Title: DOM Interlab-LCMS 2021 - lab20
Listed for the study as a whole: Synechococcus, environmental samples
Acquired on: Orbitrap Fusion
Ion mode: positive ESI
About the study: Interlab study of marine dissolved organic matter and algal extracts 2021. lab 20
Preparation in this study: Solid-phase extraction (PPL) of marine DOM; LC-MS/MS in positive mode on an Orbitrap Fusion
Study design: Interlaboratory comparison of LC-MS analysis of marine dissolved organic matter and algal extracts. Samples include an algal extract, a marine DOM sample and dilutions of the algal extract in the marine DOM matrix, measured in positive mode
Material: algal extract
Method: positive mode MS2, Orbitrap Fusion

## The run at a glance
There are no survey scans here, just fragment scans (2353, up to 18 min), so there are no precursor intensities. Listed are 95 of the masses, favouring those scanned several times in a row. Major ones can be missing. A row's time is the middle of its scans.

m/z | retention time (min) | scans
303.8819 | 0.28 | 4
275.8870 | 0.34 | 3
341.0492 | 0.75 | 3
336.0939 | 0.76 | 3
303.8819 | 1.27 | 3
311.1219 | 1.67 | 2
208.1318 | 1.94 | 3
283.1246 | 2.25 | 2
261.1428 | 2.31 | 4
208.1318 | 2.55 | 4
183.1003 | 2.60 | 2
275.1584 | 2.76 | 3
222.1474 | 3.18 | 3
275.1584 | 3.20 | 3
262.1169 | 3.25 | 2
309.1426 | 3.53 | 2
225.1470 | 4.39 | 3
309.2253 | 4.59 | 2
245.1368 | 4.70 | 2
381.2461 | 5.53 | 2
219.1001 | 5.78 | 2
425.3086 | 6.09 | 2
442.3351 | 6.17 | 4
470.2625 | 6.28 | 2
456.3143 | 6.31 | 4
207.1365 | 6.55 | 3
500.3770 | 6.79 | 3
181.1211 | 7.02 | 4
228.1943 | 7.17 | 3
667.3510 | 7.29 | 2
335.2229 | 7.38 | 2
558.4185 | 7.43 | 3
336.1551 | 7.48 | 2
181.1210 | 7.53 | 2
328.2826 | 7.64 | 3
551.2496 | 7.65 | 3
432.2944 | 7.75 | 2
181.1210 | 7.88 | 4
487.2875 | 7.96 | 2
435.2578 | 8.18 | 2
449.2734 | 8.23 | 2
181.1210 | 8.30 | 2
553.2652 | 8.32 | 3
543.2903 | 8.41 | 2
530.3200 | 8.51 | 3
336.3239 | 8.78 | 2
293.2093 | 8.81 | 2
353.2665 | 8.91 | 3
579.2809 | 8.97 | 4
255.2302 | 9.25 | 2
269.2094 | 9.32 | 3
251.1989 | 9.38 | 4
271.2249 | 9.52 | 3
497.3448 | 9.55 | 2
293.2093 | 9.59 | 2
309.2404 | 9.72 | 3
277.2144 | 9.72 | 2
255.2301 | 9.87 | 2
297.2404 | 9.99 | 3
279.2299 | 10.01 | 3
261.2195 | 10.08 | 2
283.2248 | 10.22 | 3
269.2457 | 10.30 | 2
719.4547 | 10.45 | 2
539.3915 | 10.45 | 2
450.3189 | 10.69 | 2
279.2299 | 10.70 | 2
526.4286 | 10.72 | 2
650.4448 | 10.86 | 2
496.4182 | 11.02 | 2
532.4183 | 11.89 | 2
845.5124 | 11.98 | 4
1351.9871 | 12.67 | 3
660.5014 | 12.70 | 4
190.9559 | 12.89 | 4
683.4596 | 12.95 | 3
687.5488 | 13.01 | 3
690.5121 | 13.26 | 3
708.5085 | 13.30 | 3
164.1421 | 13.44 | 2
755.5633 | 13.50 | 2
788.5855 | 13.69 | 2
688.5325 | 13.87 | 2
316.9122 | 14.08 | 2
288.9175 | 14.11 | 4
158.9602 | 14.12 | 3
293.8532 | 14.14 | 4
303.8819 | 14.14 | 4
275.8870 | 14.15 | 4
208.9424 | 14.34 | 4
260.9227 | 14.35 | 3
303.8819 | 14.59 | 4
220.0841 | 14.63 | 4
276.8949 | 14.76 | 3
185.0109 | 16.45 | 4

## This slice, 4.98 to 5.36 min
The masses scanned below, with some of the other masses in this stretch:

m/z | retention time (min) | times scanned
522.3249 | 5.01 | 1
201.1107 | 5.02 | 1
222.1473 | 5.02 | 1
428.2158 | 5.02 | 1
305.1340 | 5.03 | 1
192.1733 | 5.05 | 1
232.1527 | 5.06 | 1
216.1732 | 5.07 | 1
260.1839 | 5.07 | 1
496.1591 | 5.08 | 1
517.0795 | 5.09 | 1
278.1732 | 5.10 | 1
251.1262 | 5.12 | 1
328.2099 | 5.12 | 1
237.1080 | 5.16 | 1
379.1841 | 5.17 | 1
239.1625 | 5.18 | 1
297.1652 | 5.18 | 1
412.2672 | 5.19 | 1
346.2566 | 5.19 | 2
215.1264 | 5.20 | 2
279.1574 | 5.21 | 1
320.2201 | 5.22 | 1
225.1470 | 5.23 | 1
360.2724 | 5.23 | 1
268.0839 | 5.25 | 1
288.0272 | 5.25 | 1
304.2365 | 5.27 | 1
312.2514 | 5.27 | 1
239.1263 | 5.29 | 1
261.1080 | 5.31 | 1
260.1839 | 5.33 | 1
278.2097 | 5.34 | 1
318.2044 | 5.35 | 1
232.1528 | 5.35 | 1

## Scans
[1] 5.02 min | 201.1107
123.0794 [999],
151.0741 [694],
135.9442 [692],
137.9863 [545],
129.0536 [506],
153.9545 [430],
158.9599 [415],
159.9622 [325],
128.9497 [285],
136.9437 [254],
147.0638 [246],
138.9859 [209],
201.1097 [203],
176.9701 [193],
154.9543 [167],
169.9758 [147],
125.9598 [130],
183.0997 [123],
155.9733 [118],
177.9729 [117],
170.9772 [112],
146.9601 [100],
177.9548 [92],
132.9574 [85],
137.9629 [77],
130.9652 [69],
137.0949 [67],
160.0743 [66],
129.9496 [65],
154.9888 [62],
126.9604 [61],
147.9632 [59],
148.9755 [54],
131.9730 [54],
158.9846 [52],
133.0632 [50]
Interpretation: C10H17O4+; most likely C10H16O4 as [M+H]+. No structure assigned. Some main peaks are unassigned, so the spectrum may be mixed.

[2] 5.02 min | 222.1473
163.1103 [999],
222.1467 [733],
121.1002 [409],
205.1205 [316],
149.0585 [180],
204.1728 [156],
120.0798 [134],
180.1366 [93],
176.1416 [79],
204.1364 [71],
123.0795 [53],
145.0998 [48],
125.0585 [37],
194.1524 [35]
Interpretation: Ion formula C13H20NO2+; adduct and structure open. Estimated probability 0.99.
Peak formulas, by exact mass:
  222.1467: precursor
  205.1205: C13H17O2+ (loss of NH3)
  204.1364: C13H18NO+ (loss of H2O)
  180.1366: C11H18NO+ (loss of C2H2O)
  176.1416: C12H18N+ (loss of CH2O2)
  163.1103: C11H15O+ (loss of C2H5NO)
  149.0585: C9H9O2+ (loss of C4H11N)
  145.0998: C11H13+ (loss of C2H7NO2)
  123.0795: C8H11O+ (loss of C5H9NO)
  121.1002: C9H13+
  120.0798: C8H10N+

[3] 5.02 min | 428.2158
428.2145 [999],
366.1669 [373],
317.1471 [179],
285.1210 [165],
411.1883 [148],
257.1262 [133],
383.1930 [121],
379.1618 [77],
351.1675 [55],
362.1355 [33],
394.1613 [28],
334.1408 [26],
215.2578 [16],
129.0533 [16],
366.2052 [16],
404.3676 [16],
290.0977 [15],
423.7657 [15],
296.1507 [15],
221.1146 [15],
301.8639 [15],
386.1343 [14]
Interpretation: Ion formula C23H30N3O5+; adduct and structure open. Estimated probability 1.00.
Peak formulas, by exact mass:
  428.2145: precursor
  411.1883: C23H27N2O5+ (loss of NH3)
  383.1930: C22H27N2O4+ (loss of CH3NO)
  379.1618: C22H23N2O4+
  366.1669: C22H24NO4+ (loss of CH6N2O)
  351.1675: C21H23N2O3+ (loss of C2H7NO2)
  334.1408: C21H20NO3+
  317.1471: C17H21N2O4+
  285.1210: C16H17N2O3+
  257.1262: C15H17N2O2+
  129.0533: C6H9O3+

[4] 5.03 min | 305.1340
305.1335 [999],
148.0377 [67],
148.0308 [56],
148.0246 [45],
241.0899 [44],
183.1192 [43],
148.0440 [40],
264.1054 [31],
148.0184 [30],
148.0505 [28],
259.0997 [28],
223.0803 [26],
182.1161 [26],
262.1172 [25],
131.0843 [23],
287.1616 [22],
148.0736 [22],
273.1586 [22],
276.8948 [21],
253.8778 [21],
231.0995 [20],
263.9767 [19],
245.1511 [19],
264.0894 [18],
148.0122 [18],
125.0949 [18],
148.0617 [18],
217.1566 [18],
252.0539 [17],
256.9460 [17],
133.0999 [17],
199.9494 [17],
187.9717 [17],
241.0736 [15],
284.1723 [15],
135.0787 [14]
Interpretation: Ion formula probably C15H22NaO5+. This spectrum alone may not be enough to confirm it.

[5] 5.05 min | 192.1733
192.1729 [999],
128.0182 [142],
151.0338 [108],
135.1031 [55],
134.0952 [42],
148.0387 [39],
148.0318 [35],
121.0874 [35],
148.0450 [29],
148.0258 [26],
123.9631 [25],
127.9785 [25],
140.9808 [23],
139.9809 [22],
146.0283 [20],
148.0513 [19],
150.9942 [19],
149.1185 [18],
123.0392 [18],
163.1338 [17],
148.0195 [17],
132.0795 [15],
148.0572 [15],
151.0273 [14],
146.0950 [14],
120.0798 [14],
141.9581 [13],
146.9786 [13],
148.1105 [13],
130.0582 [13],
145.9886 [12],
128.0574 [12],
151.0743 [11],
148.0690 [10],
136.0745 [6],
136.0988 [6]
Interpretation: Ion formula probably C13H22N+. This spectrum alone may not be enough to confirm it.

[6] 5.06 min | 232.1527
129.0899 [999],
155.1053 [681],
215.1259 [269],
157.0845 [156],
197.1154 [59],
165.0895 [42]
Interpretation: Ion formula C11H22NO4+; adduct and structure open. Estimated probability 1.00.
Peak formulas, by exact mass:
  215.1259: C11H19O4+ (loss of NH3)
  197.1154: C11H17O3+ (loss of H2O + NH3)
  165.0895: C10H13O2+
  157.0845: C8H13O3+ (loss of C3H9NO)
  155.1053: C9H15O2+ (loss of C2H7NO2)
  129.0899: C7H13O2+

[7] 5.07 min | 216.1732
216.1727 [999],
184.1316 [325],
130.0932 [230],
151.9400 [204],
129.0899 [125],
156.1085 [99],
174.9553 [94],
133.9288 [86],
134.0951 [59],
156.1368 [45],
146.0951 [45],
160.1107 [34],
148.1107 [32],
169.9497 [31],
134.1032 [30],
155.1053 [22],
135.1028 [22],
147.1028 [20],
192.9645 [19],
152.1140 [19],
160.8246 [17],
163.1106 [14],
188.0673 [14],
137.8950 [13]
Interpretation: Mass differences fit C4H8 to 160.1107. Fragments with one fitting formula: 160.1107 C11H14N+, 148.1107 C10H14N+, 146.0951 C10H12N+, 134.0951 C9H12N+. Formula: undetermined. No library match.

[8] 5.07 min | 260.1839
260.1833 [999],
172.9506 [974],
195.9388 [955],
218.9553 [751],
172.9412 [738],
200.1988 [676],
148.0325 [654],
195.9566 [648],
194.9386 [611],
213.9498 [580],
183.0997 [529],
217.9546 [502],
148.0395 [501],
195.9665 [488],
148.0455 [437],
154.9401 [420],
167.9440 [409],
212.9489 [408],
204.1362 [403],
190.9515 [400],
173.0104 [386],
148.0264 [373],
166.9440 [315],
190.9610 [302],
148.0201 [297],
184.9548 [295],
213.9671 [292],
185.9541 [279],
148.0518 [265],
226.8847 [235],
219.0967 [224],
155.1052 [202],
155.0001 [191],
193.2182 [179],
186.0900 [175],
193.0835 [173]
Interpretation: Ion formula probably C13H26NO4+. This spectrum alone may not be enough to confirm it. Some main peaks are unassigned, so the spectrum may be mixed.

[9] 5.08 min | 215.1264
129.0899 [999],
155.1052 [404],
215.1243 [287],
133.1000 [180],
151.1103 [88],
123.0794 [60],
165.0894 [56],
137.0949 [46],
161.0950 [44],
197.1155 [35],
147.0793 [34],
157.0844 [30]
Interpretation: Ion formula C11H19O4+; adduct and structure open. Estimated probability 1.00.
Peak formulas, by exact mass:
  215.1243: precursor
  165.0894: C10H13O2+
  161.0950: C11H13O+ (loss of 3 H2O)
  155.1052: C9H15O2+ (loss of C2H4O2)
  151.1103: C10H15O+ (loss of CH2O2 + H2O)
  137.0949: C9H13O+ (loss of C2H6O3)
  133.1000: C10H13+
  129.0899: C7H13O2+ (loss of C4H6O2)
  123.0794: C8H11O+ (loss of C3H8O3)

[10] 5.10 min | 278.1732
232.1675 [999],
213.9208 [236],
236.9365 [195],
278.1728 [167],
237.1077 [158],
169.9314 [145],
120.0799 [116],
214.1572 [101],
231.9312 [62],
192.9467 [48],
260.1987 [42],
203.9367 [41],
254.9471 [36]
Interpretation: C16H24NO3+; most likely C16H23NO3 as [M+H]+. No structure assigned. Estimated probability 0.98.
Peak formulas, by exact mass:
  278.1728: precursor
  232.1675: C15H22NO+ (loss of CH2O2)
  214.1572: C15H20N+ (loss of CH2O2 + H2O)
  120.0799: C8H10N+

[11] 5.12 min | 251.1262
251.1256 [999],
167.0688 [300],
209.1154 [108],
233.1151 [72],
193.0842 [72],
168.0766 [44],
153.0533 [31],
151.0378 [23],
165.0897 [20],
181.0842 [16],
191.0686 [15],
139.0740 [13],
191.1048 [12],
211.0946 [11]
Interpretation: C14H19O4+; most likely C14H18O4 as [M+H]+. No structure assigned. Estimated probability 0.94.
Peak formulas, by exact mass:
  251.1256: precursor
  233.1151: C14H17O3+ (loss of H2O)
  209.1154: C12H17O3+ (loss of C2H2O)
  193.0842: C11H13O3+ (loss of C3H6O)
  191.0686: C11H11O3+ (loss of C3H8O)
  181.0842: C10H13O3+ (loss of C4H6O)
  168.0766: C9H12O3+•
  167.0688: C9H11O3+ (loss of C5H8O)
  165.0897: C10H13O2+ (loss of C4H6O2)
  153.0533: C8H9O3+ (loss of C6H10O)
  151.0378: C8H7O3+
  139.0740: C8H11O2+

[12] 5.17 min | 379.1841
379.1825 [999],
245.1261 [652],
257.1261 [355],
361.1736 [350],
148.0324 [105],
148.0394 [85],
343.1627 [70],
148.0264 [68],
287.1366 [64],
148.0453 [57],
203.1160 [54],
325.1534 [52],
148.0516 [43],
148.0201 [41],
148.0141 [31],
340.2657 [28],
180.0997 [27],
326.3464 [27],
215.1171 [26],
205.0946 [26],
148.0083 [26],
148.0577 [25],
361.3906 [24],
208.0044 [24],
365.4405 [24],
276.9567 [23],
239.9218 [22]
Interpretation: C19H27N2O6+; most likely C19H26N2O6 as [M+H]+. No structure assigned. Estimated probability 0.92.
Possible structures for C19H26N2O6 [M+H]+ (probability):
  Cc1cc2c3c(c1C)C(C)CCn3c(=O)c(=O)n2CC(O)C(O)C(O)CO: 0.43
  CC(O)C(O)C(O)C(O)C1N2CC3(C)CN1CC1(C=C(C=O)C(=O)C=C31)C2 (in silico): 0.05
  other: 0.52
Peak formulas, by exact mass:
  379.1825: precursor
  361.1736: C19H25N2O5+ (loss of H2O)
  343.1627: C19H23N2O4+ (loss of 2 H2O)
  287.1366: C16H19N2O3+ (loss of C3H8O3)
  257.1261: C15H17N2O2+
  245.1261: C14H17N2O2+
  203.1160: C12H15N2O+
  180.0997: C10H14NO2+

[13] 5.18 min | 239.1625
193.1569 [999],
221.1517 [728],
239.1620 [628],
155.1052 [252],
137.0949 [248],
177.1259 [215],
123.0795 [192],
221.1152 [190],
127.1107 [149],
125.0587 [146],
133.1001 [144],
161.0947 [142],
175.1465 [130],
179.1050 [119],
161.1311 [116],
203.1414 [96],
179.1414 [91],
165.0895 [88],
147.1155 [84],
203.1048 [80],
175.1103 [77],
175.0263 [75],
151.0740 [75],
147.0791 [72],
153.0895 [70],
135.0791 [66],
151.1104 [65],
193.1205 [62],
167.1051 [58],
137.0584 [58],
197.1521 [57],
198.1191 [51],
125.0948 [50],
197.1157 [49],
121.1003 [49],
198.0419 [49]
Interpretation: Ion formula C14H23O3+; adduct and structure open. Estimated probability 1.00.
Peak formulas, by exact mass:
  239.1620: precursor
  221.1517: C14H21O2+ (loss of H2O)
  203.1414: C14H19O+ (loss of 2 H2O)
  197.1521: C12H21O2+ (loss of C2H2O)
  197.1157: C11H17O3+ (loss of C3H6)
  193.1569: C13H21O+ (loss of CH2O2)
  193.1205: C12H17O2+ (loss of C2H6O)
  179.1414: C12H19O+ (loss of C2H4O2)
  179.1050: C11H15O2+ (loss of C3H8O)
  177.1259: C12H17O+ (loss of C2H6O2)
  175.1465: C13H19+ (loss of CH2O2 + H2O)
  175.1103: C12H15O+
  167.1051: C10H15O2+ (loss of C4H8O)
  165.0895: C10H13O2+ (loss of C4H10O)
  161.1311: C12H17+ (loss of C2H6O3)
  161.0947: C11H13O+
  155.1052: C9H15O2+ (loss of C5H8O)
  153.0895: C9H13O2+ (loss of C5H10O)
  151.1104: C10H15O+ (loss of C4H8O2)
  151.0740: C9H11O2+ (loss of C5H12O)
  147.1155: C11H15+ (loss of C3H8O3)
  137.0949: C9H13O+
  137.0584: C8H9O2+
  135.0791: C9H11O+
  133.1001: C10H13+
  127.1107: C8H15O+
  125.0948: C8H13O+
  125.0587: C7H9O2+
  123.0795: C8H11O+
  121.1003: C9H13+

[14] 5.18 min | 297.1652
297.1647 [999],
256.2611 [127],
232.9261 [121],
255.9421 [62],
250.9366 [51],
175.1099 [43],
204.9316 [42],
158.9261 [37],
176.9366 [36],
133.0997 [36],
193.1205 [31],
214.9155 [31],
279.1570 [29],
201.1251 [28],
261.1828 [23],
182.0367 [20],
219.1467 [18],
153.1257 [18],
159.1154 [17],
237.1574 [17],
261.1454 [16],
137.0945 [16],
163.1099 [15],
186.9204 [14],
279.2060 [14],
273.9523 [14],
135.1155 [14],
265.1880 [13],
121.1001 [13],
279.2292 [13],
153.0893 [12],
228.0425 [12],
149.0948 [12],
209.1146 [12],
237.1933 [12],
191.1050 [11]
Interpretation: Fragments with one fitting formula: 159.1154 C12H15+, 153.1257 C10H17O+, 135.1155 C10H15+, 133.0997 C10H13+, 121.1001 C9H13+. Formula: undetermined. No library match.

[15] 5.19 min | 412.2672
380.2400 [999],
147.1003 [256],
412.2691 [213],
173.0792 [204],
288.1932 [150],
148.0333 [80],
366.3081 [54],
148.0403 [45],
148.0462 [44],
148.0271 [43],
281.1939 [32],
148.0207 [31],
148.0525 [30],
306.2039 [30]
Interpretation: Mass differences fit CH4O to 380.2400. Formula candidates: C22H38NO6+ 0.88. Top candidate: [M+H]+ of C22H37NO6. Under C22H38NO6+: fragment formulas: 380.2400 C21H34NO5+, 173.0792 C8H13O4+, 147.1003 C7H15O3+. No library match.

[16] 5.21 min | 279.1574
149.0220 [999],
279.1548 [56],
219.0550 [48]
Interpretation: C16H23O4+; most likely C16H22O4 as [M+H]+. No structure assigned. Estimated probability 0.93.
Peak formulas, by exact mass:
  279.1548: precursor
  149.0220: C8H5O3+

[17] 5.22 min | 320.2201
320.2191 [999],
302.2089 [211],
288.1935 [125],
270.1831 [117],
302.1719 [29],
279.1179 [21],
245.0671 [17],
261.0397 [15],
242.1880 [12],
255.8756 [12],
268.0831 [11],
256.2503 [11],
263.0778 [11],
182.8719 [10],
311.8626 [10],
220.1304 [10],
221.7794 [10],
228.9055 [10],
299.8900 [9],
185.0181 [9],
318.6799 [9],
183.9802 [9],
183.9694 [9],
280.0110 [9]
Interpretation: Ion formula probably C19H30NO3+. This spectrum alone may not be enough to confirm it. Estimated probability 0.68.
Peak formulas, by exact mass:
  320.2191: precursor
  302.2089: C19H28NO2+ (loss of H2O)
  288.1935: C18H26NO2+ (loss of CH4O)
  270.1831: C18H24NO+
  242.1880: C17H24N+ (loss of C2H6O3)
  220.1304: C13H18NO2+

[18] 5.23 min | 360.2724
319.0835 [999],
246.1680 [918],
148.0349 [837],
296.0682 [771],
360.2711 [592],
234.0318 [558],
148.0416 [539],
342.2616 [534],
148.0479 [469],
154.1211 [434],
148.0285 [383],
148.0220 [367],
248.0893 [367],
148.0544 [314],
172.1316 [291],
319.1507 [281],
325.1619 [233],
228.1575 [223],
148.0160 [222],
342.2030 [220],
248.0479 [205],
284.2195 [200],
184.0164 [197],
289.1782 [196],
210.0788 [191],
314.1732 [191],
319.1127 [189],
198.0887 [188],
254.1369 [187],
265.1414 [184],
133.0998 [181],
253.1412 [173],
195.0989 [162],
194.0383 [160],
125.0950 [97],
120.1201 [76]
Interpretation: Mass differences fit H2O to 342.2616. Fragments with one fitting formula: 172.1316 C9H18NO2+, 154.1211 C9H16NO+, 133.0998 C10H13+, 125.0950 C8H13O+. Formula: undetermined. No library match.

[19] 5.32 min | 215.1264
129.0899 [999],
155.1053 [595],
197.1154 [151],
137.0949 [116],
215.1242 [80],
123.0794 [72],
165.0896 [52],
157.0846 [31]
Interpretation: Ion formula C11H19O4+; adduct and structure open. Estimated probability 1.00.
Peak formulas, by exact mass:
  215.1242: precursor
  197.1154: C11H17O3+ (loss of H2O)
  165.0896: C10H13O2+
  155.1053: C9H15O2+ (loss of C2H4O2)
  137.0949: C9H13O+ (loss of C2H6O3)
  129.0899: C7H13O2+ (loss of C4H6O2)
  123.0794: C8H11O+ (loss of C3H8O3)

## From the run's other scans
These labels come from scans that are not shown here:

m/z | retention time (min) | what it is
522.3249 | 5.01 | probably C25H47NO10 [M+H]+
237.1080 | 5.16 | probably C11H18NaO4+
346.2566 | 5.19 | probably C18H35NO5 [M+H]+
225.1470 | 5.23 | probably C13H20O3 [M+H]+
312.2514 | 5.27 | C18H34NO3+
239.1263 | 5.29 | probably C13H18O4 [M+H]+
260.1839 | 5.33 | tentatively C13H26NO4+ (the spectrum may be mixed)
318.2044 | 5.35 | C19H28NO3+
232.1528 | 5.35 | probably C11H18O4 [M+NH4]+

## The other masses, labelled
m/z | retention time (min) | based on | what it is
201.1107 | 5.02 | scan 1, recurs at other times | probably C10H16O4 [M+H]+ (the spectrum may be mixed) (perhaps background, or a peak's tail)
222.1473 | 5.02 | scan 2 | C13H20NO2+
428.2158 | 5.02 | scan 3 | C23H30N3O5+
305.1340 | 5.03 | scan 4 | tentatively C15H22NaO5+
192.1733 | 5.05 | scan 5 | tentatively C13H22N+
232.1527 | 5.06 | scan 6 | C11H22NO4+
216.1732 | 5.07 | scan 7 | no label
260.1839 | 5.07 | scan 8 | tentatively C13H26NO4+ (the spectrum may be mixed)
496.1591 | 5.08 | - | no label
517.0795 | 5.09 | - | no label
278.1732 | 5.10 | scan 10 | probably C16H23NO3 [M+H]+
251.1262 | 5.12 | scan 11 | probably C14H18O4 [M+H]+
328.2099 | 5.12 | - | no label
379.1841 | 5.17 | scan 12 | probably C19H26N2O6 [M+H]+
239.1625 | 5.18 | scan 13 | C14H23O3+
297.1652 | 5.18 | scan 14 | no label
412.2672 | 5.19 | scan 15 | no label
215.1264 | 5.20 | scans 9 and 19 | C11H19O4+
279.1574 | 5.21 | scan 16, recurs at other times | probably C16H22O4 [M+H]+ (perhaps background, or a peak's tail)
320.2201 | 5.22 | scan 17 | tentatively C19H30NO3+
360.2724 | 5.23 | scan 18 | no label
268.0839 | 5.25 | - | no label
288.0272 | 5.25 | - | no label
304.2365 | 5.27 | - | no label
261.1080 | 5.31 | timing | probably [M+Na]+ of the molecule that gives 239.1263 (C13H18O4)
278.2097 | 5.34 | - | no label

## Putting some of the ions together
- At 5.29 min, 2 masses probably come from one molecule, C13H18O4: 239.1263 [M+H]+ and 261.1080 [M+Na]+.